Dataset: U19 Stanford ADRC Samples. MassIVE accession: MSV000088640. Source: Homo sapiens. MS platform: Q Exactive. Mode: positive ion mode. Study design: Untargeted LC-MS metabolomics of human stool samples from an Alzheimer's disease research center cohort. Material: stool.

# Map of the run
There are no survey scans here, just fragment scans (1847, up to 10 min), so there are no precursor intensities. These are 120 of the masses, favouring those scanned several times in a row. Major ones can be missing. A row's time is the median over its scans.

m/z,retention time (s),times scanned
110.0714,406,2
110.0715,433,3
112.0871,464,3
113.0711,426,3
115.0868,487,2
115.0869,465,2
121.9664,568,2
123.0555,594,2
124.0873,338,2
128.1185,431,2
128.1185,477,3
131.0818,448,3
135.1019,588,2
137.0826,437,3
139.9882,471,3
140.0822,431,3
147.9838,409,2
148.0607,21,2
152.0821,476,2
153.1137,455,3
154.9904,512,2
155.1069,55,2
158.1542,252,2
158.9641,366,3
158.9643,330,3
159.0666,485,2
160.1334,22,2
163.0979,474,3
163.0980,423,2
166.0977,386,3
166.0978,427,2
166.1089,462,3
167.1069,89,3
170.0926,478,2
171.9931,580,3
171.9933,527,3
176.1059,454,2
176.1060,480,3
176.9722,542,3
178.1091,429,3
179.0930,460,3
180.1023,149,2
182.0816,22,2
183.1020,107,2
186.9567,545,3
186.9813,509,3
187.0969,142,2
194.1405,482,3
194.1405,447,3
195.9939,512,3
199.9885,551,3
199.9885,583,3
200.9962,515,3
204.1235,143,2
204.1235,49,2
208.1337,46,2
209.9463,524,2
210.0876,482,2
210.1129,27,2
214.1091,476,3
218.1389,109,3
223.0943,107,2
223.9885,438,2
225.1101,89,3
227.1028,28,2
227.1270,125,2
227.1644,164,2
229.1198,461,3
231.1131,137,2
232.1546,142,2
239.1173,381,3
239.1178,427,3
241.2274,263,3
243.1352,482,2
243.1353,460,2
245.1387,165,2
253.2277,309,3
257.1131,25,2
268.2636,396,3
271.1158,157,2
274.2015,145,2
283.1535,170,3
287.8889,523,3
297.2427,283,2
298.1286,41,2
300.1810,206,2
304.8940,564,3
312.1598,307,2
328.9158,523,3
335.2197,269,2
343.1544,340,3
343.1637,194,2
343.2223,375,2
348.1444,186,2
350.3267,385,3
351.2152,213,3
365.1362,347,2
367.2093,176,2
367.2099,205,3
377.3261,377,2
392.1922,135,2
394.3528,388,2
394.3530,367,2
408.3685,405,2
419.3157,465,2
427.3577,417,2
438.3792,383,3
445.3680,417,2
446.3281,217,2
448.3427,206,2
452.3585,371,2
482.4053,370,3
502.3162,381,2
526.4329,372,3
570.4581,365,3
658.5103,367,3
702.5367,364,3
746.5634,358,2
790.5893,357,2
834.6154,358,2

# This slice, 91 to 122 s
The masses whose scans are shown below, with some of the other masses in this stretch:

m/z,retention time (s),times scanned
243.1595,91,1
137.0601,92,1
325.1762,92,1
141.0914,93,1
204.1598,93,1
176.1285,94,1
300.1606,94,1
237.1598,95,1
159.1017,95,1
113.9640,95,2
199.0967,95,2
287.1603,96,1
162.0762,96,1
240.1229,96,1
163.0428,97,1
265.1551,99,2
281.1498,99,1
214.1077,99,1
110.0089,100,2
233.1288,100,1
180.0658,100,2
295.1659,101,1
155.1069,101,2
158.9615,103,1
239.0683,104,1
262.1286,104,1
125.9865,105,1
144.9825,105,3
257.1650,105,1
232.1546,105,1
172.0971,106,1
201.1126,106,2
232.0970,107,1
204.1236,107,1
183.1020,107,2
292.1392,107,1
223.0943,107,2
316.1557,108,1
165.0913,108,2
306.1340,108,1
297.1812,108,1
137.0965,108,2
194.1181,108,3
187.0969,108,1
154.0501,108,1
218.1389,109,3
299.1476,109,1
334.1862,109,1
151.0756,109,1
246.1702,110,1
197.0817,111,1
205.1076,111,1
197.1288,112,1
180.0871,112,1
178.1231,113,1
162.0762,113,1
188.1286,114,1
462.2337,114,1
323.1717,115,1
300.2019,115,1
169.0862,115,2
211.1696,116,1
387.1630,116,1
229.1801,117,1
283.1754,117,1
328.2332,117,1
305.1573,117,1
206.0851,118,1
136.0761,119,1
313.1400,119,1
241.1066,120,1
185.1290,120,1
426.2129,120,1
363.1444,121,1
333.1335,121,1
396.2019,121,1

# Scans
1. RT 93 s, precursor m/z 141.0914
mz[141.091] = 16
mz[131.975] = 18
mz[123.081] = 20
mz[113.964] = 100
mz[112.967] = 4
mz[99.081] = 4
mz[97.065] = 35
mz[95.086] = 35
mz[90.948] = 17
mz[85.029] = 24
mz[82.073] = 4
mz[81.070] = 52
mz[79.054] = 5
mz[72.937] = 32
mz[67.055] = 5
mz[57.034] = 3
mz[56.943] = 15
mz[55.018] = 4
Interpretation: Precursor loses H2O to 123.081, CH2O2 to 95.086, C4H8 to 85.029, C2H4O2 to 81.070. Composition C8H13O2+; not identified further.

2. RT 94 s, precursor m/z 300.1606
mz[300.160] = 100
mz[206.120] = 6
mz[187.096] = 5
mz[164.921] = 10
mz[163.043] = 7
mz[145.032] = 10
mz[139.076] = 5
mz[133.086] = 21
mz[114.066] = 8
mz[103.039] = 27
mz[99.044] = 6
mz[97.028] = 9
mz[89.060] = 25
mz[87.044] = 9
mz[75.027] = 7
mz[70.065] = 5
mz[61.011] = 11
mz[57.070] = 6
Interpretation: By mass alone: 133.086 C6H13O3+, 103.039 C4H7O3+, 97.028 C5H5O2+, 89.060 C4H9O2+, 87.044 C4H7O2+. No formula scored well. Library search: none.

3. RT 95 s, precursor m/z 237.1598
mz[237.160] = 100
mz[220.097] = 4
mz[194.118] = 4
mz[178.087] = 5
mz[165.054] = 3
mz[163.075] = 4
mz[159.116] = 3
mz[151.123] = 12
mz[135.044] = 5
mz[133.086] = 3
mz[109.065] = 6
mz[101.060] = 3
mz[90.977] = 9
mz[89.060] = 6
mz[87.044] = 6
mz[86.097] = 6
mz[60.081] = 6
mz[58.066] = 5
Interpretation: Precursor loses C3H9N to 178.087. Ion formula probably C13H21N2O2+. Confidence 0.62.

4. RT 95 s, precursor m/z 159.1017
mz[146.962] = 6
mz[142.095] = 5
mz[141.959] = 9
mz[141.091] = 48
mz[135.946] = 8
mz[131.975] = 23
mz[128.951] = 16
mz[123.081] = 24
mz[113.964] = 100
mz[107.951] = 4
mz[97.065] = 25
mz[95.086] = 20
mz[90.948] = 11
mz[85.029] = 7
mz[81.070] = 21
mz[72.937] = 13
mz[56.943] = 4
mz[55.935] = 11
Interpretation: Precursor loses H2O to 141.091, 2 H2O to 123.081, CH2O2 + H2O to 95.086. Likely formula C8H14O3 ([M+H]+, ion C8H15O3+). Some main peaks are unassigned, so the spectrum may be mixed.

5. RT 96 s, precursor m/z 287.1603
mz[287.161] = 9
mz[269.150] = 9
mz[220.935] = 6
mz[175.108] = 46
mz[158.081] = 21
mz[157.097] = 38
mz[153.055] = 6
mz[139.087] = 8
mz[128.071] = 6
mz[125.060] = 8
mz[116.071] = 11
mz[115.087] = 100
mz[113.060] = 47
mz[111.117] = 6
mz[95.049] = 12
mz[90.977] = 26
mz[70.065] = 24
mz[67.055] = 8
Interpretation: Likely formula C13H22N2O5 ([M+H]+, ion C13H23N2O5+). Confidence 0.95. Likely class: Carboxylic acids and derivatives.
Candidates for C13H22N2O5 [M+H]+, with the chance of each: CC(=O)NC(CCCNC(=O)C=C(C)CCO)C(=O)O (in silico), p=0.16; CC(=O)CCCC(=O)NCCCC(NC(C)=O)C(=O)O (in silico), p=0.03; not listed, p=0.81

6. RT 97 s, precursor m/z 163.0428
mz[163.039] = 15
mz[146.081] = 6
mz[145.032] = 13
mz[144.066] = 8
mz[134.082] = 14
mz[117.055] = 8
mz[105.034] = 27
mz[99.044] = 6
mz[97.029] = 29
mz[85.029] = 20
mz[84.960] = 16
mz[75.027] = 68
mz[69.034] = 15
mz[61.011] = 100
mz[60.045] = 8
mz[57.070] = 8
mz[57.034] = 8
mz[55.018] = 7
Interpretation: Precursor loses H2O to 145.032. [M+H]+ of C6H10O3S; best candidate, uncertain: 5-methylsulfanyl-3-oxopentanoic acid, CSCCC(=O)CC(=O)O. Confidence 0.50.
Candidates for C6H10O3S [M+H]+, with the chance of each: 5-methylsulfanyl-3-oxopentanoic acid, CSCCC(=O)CC(=O)O, p=0.50; 1,2-dihydroxy-5-(methylthio)pent-1-en-3-one, CSCCC(=O)C(O)=CO, p=0.13; not listed, p=0.37

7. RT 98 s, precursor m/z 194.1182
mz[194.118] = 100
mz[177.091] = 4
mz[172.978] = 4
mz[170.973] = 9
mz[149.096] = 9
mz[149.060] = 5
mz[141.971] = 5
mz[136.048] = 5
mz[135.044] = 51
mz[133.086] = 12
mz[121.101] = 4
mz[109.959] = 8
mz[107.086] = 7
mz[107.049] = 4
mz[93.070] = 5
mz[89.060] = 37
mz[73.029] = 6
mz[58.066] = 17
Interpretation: Precursor loses CH3NO to 149.096, C3H9N to 135.044. Ion formula probably C11H16NO2+. Confidence 0.83.

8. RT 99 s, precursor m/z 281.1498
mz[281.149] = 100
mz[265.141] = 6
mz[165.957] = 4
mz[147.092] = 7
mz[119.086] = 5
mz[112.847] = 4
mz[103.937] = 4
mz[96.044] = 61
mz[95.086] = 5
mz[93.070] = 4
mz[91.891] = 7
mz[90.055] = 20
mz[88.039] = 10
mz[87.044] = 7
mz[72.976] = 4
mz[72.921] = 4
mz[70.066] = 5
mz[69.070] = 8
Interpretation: Ion formula probably C14H21N2O4+. Confidence 0.60.

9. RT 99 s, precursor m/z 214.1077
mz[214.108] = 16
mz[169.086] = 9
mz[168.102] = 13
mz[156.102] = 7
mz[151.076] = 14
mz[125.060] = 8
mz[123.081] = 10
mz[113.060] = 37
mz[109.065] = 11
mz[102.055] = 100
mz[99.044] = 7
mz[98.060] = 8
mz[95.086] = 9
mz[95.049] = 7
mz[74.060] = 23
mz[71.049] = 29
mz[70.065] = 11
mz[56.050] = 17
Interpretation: Precursor loses CH2O2 to 168.102. Tentatively 3-oxo-C6-homoserine lactone, CCCC(=O)CC(=O)NC1CCOC1=O or a related isomer (C10H15NO4, [M+H]+). Confidence 0.54.
Candidates for C10H15NO4 [M+H]+, with the chance of each: 3-oxo-C6-homoserine lactone, CCCC(=O)CC(=O)NC1CCOC1=O, p=0.32; 3-oxo-N-[(3R)-5-oxooxolan-3-yl]hexanamide, CCCC(=O)CC(=O)NC1COC(=O)C1, p=0.07; C#CCCCC(=O)NC(C(=O)O)C(C)O (in silico), p=0.05; CCCC(=O)C1=C(O)C(CCO)NC1=O, p=0.03; not listed, p=0.53

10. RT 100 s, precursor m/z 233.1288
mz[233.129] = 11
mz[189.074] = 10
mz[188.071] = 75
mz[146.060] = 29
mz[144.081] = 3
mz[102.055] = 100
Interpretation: Precursor loses C2H7N to 188.071. Likely 2-(dimethylamino)-3-(1H-indol-3-yl)propanoic acid, CN(C)C(Cc1c[nH]c2ccccc12)C(=O)O (C13H16N2O2, [M+H]+). Confidence 0.78. Likely class: Indoles and derivatives.
Candidates for C13H16N2O2 [M+H]+, with the chance of each: 2-(dimethylamino)-3-(1H-indol-3-yl)propanoic acid, CN(C)C(Cc1c[nH]c2ccccc12)C(=O)O, p=0.78; not listed, p=0.22

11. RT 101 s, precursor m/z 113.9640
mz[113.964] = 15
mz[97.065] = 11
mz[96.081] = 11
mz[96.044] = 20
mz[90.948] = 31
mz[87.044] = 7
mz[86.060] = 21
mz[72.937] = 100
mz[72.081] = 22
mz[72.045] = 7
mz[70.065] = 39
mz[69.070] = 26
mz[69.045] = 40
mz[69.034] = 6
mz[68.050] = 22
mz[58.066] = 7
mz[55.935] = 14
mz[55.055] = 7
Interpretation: Likely iron adduct ion: FeC2H4NO+. Confidence 0.97.

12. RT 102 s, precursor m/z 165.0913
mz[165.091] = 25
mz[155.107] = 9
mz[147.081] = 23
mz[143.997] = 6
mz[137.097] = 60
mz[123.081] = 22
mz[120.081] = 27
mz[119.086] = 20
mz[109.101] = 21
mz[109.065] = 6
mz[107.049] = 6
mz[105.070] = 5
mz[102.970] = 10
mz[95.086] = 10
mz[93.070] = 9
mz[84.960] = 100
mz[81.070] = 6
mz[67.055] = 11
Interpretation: Precursor loses H2O to 147.081, CO to 137.097, C2H2O to 123.081, CH2O2 to 119.086. By mass alone: 137.097 C9H13O+, 123.081 C8H11O+, 120.081 C8H10N+, 119.086 C9H11+, 109.101 C8H13+. No formula scored well. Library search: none.

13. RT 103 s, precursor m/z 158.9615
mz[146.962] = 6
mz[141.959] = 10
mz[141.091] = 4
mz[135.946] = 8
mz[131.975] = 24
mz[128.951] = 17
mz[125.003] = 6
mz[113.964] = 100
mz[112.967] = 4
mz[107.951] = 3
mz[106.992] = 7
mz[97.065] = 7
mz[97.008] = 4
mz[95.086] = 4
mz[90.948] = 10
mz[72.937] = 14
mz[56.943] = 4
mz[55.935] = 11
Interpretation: Reads as salt cluster ion. Confidence 0.80.

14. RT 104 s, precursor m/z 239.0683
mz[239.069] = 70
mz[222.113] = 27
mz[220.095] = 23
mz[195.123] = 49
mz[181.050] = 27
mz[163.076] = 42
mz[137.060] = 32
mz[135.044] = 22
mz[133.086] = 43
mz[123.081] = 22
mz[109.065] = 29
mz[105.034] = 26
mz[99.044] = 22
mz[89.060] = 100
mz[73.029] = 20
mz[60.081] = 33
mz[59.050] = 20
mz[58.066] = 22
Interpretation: By mass alone: 133.086 C6H13O3+, 109.065 C7H9O+, 89.060 C4H9O2+, 60.081 C3H10N+, 58.066 C3H8N+. No formula scored well. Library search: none.

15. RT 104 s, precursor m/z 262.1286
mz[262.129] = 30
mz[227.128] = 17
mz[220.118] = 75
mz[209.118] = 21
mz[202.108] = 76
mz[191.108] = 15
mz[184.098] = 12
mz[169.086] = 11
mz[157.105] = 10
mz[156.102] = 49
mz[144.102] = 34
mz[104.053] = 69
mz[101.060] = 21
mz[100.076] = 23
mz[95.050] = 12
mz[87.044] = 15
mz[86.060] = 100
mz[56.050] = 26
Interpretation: Precursor loses C2H2O to 220.118, C2H4O2 to 202.108, C6H10O5 to 100.076. Ion formula probably C11H20NO6+. Confidence 0.58.

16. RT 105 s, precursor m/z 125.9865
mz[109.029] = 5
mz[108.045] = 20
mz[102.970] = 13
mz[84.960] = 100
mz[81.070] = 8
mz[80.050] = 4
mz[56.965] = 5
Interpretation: Likely calcium adduct ion: CaC3H4NO2+. Confidence 0.65.

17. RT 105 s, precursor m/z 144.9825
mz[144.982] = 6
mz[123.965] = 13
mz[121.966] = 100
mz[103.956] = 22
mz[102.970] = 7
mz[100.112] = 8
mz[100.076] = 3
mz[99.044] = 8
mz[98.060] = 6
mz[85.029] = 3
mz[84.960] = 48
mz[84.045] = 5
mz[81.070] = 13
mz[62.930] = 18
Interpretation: Reads as inorganic or metal-containing ion. This scan alone may not settle the call. Confidence 0.78.

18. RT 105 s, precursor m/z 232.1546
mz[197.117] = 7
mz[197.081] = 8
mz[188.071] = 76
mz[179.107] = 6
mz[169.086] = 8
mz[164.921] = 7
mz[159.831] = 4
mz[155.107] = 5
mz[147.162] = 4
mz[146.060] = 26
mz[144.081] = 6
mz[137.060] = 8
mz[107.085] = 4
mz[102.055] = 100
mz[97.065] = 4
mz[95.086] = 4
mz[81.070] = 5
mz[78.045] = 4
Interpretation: Ion formula probably C11H22NO4+.

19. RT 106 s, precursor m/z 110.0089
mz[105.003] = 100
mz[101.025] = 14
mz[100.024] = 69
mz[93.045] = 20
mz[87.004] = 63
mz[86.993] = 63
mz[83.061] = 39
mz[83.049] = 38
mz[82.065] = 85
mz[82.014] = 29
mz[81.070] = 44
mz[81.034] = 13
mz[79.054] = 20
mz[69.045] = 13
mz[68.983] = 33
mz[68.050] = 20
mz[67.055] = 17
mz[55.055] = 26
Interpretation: Likely magnesium adduct ion: MgC3H4NO2+. Confidence 0.79.

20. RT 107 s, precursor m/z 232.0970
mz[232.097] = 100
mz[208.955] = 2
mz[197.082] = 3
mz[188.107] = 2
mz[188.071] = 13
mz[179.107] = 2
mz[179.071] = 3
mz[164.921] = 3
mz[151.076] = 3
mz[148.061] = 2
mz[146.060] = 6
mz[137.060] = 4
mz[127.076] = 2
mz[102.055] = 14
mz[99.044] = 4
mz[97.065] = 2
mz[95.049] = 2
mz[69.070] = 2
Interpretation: Precursor loses CO2 to 188.107. Ion formula probably C13H14NO3+. Confidence 0.81.

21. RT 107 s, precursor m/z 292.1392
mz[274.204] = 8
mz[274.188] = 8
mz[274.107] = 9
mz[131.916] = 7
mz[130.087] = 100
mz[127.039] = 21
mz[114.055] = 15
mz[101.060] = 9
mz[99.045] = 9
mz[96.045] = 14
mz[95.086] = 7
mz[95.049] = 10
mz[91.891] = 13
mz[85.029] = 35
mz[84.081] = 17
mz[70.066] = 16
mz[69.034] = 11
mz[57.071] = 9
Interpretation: Precursor loses C6H10O5 to 130.087. Ion formula probably C12H22NO7+. Confidence 0.85.

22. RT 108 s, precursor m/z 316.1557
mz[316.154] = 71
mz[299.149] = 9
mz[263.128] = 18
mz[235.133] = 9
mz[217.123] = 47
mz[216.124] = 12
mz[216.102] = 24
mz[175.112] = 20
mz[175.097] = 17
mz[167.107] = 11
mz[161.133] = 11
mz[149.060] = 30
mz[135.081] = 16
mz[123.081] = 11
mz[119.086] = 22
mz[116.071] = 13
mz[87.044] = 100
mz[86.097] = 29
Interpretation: Ion formula probably C18H22NO4+. This scan alone may not settle the call. Confidence 0.75.

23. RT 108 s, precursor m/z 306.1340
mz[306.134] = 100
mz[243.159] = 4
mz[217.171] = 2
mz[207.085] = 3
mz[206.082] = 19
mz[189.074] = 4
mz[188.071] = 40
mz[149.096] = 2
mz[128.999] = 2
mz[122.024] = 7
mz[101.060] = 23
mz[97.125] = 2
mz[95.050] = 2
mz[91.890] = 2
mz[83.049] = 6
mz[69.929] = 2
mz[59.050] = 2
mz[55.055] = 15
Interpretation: Ion formula probably C16H20NO5+. Confidence 0.74.

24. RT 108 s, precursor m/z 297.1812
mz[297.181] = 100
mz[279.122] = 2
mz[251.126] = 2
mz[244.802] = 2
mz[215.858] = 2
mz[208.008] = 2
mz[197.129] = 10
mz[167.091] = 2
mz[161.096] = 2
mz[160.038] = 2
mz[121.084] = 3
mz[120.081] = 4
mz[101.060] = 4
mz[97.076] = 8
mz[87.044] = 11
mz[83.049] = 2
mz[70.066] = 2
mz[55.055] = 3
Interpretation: Likely formula C15H24N2O4 ([M+H]+, ion C15H25N2O4+). Confidence 0.72.

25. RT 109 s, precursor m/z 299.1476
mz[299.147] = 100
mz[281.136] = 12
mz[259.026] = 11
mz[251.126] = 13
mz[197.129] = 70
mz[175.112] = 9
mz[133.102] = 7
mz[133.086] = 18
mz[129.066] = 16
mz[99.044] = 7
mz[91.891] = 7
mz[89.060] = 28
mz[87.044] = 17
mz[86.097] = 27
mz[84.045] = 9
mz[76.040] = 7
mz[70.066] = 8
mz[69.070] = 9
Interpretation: Precursor loses H2O to 281.136. By mass alone: 133.086 C6H13O3+, 129.066 C5H9N2O2+, 89.060 C4H9O2+, 87.044 C4H7O2+, 86.097 C5H12N+. Candidate ion formulas, none certain: C11H19N6O4+ 0.42. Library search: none.

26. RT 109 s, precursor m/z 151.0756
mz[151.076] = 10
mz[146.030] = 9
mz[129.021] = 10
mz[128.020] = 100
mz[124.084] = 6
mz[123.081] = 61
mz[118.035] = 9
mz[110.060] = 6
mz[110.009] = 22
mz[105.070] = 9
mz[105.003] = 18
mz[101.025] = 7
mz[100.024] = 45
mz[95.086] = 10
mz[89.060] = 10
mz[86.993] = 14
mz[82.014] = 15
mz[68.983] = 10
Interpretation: Precursor loses CO to 123.081. Ion formula probably C9H11O2+. This scan alone may not settle the call. Some main peaks are unassigned, so the spectrum may be mixed.

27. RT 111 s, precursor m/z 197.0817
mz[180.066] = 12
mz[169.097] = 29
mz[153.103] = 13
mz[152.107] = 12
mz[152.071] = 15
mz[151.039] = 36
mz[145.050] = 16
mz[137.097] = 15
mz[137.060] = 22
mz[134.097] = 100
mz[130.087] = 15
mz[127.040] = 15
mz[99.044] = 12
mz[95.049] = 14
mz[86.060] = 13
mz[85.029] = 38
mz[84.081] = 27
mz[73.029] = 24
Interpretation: Precursor loses C2H6O to 151.039, C2H4O2 to 137.060. By mass alone: 145.050 C6H9O4+, 137.060 C8H9O2+, 134.097 C9H12N+, 85.029 C4H5O2+, 73.029 C3H5O2+. No formula scored well. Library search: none.

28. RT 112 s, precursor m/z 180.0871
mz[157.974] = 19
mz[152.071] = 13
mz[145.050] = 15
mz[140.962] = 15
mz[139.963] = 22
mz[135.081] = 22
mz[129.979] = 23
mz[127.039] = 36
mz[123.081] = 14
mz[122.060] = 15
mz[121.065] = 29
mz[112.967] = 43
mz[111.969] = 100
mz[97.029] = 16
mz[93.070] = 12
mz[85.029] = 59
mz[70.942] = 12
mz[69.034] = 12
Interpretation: Precursor loses H2O + NH3 to 145.050. Likely formula C6H10O5 ([M+NH4]+, ion C6H14NO5+). Some main peaks are unassigned, so the spectrum may be mixed.

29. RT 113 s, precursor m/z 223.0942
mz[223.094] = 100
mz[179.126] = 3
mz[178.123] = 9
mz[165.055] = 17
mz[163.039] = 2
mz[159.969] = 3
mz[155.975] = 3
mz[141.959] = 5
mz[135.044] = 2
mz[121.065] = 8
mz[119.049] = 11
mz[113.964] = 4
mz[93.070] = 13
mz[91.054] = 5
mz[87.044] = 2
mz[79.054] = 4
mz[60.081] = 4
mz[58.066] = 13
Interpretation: Likely formula C10H16O4 ([M+Na]+, ion C10H16NaO4+).

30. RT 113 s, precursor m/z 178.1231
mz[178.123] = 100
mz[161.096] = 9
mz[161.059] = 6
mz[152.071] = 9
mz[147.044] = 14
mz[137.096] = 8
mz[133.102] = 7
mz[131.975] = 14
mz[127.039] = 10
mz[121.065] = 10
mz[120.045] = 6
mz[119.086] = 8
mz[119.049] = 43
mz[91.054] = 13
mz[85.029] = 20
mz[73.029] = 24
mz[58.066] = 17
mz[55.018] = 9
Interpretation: Precursor loses NH3 to 161.096, CH3NO to 133.102, C3H9N to 119.049. By mass alone: 121.065 C8H9O+, 119.086 C9H11+, 91.054 C7H7+, 58.066 C3H8N+, 55.018 C3H3O+. No formula scored well. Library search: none.

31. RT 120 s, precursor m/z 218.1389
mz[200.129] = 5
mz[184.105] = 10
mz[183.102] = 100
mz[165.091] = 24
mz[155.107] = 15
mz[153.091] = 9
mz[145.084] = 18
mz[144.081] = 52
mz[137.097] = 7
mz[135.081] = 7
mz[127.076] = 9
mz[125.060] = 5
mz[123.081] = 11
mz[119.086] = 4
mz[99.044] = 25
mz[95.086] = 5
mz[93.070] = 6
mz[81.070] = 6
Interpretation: Elutes with scan 29, and together they fit one molecule, C10H16O4, as [M+Na]+ there and [M+NH4]+ here. So this ion is probably C10H20NO4+.

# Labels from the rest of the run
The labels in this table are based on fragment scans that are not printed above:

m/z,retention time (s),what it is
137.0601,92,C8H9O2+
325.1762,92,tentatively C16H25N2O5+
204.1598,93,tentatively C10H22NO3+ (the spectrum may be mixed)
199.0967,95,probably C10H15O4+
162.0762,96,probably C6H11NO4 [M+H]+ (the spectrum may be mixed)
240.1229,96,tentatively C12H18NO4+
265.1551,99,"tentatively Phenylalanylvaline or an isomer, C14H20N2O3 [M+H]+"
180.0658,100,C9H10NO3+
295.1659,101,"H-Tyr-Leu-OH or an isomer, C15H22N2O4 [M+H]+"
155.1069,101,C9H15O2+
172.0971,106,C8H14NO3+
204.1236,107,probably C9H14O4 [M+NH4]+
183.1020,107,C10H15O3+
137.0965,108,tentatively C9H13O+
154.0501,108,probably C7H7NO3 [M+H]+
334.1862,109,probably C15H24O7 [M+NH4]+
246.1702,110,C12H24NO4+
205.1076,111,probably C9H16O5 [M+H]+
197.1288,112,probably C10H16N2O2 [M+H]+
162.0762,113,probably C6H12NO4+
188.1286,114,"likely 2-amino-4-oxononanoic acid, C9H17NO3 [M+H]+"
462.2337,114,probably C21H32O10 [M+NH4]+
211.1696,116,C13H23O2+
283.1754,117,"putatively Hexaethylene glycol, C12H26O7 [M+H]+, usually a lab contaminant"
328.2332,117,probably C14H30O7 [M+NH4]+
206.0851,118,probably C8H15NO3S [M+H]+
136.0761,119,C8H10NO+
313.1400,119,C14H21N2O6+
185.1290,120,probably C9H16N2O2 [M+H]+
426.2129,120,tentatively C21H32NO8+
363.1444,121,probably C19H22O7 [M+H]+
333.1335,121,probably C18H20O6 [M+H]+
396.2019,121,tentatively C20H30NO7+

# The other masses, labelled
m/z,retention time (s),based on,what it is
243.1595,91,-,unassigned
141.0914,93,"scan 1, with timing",probably [M+H-H2O]+ of the molecule that gives 159.1017 (C8H14O3)
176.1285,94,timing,probably [M+NH4]+ of the molecule that gives 159.1017 (C8H14O3)
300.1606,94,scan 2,unassigned
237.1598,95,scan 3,tentatively C13H21N2O2+
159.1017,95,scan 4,probably C8H14O3 [M+H]+ (the spectrum may be mixed)
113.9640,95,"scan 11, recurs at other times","probably an iron adduct ion (perhaps background, or a peak's tail)"
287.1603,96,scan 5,probably C13H22N2O5 [M+H]+
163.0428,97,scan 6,"tentatively 5-methylsulfanyl-3-oxopentanoic acid, C6H10O3S [M+H]+"
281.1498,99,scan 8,tentatively C14H21N2O4+
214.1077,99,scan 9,"tentatively 3-oxo-C6-homoserine lactone or an isomer, C10H15NO4 [M+H]+"
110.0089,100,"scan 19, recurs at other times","probably a magnesium adduct ion (perhaps background, or a peak's tail)"
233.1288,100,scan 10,"likely 2-(dimethylamino)-3-(1H-indol-3-yl)propanoic acid, C13H16N2O2 [M+H]+"
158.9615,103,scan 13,probably a salt cluster ion
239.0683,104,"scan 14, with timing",probably [M+K]+ of the molecule that gives 223.0943 (C10H16O4)
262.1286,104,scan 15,tentatively C11H20NO6+
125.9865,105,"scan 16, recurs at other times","probably a calcium adduct ion (perhaps background, or a peak's tail)"
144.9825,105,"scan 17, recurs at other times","probably an inorganic or metal-containing ion (perhaps background, or a peak's tail)"
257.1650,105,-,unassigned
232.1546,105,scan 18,tentatively C11H22NO4+
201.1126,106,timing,probably [M+H]+ of the molecule that gives 223.0943 (C10H16O4)
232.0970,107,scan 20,tentatively C13H14NO3+
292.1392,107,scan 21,tentatively C12H22NO7+
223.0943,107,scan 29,probably C10H16O4 [M+Na]+
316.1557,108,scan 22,tentatively C18H22NO4+
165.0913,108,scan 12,unassigned
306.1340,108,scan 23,tentatively C16H20NO5+
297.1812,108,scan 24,probably C15H24N2O4 [M+H]+
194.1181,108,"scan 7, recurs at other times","tentatively C11H16NO2+ (perhaps background, or a peak's tail)"
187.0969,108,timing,probably [M+H]+ of the molecule that gives 204.1236 (C9H14O4)
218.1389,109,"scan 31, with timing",probably [M+NH4]+ of the molecule that gives 223.0943 (C10H16O4)
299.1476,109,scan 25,unassigned
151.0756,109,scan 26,tentatively C9H11O2+ (the spectrum may be mixed)
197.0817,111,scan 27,unassigned
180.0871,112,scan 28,probably C6H10O5 [M+NH4]+ (the spectrum may be mixed)
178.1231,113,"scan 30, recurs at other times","unassigned (perhaps background, or a peak's tail)"
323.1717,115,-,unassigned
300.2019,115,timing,"probably [M+NH4]+ of the molecule that gives 283.1754 (putatively Hexaethylene glycol), usually a lab contaminant"
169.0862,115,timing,probably [M+H-2H2O]+ of the molecule that gives 205.1076 (C9H16O5)
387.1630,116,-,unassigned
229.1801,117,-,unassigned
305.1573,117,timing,"probably [M+Na]+ of the molecule that gives 283.1754 (putatively Hexaethylene glycol), usually a lab contaminant"
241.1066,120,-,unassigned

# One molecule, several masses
- At 95 s, 3 masses probably come from one molecule, C8H14O3: 159.1017 [M+H]+, 176.1285 [M+NH4]+ and 141.0914 [M+H-H2O]+.
- At 107 s, 2 masses probably come from one molecule, C9H14O4: 204.1236 [M+NH4]+ and 187.0969 [M+H]+.
- At 107 s, 4 masses probably come from one molecule, C10H16O4: 223.0943 [M+Na]+, 201.1126 [M+H]+, 218.1389 [M+NH4]+ and 239.0683 [M+K]+.
- At 111 s, 2 masses probably come from one molecule, C9H16O5: 205.1076 [M+H]+ and 169.0862 [M+H-2H2O]+.
- At 117 s, 3 masses probably come from one molecule, putatively Hexaethylene glycol (C12H26O7), usually a lab contaminant: 283.1754 [M+H]+, 305.1573 [M+Na]+ and 300.2019 [M+NH4]+.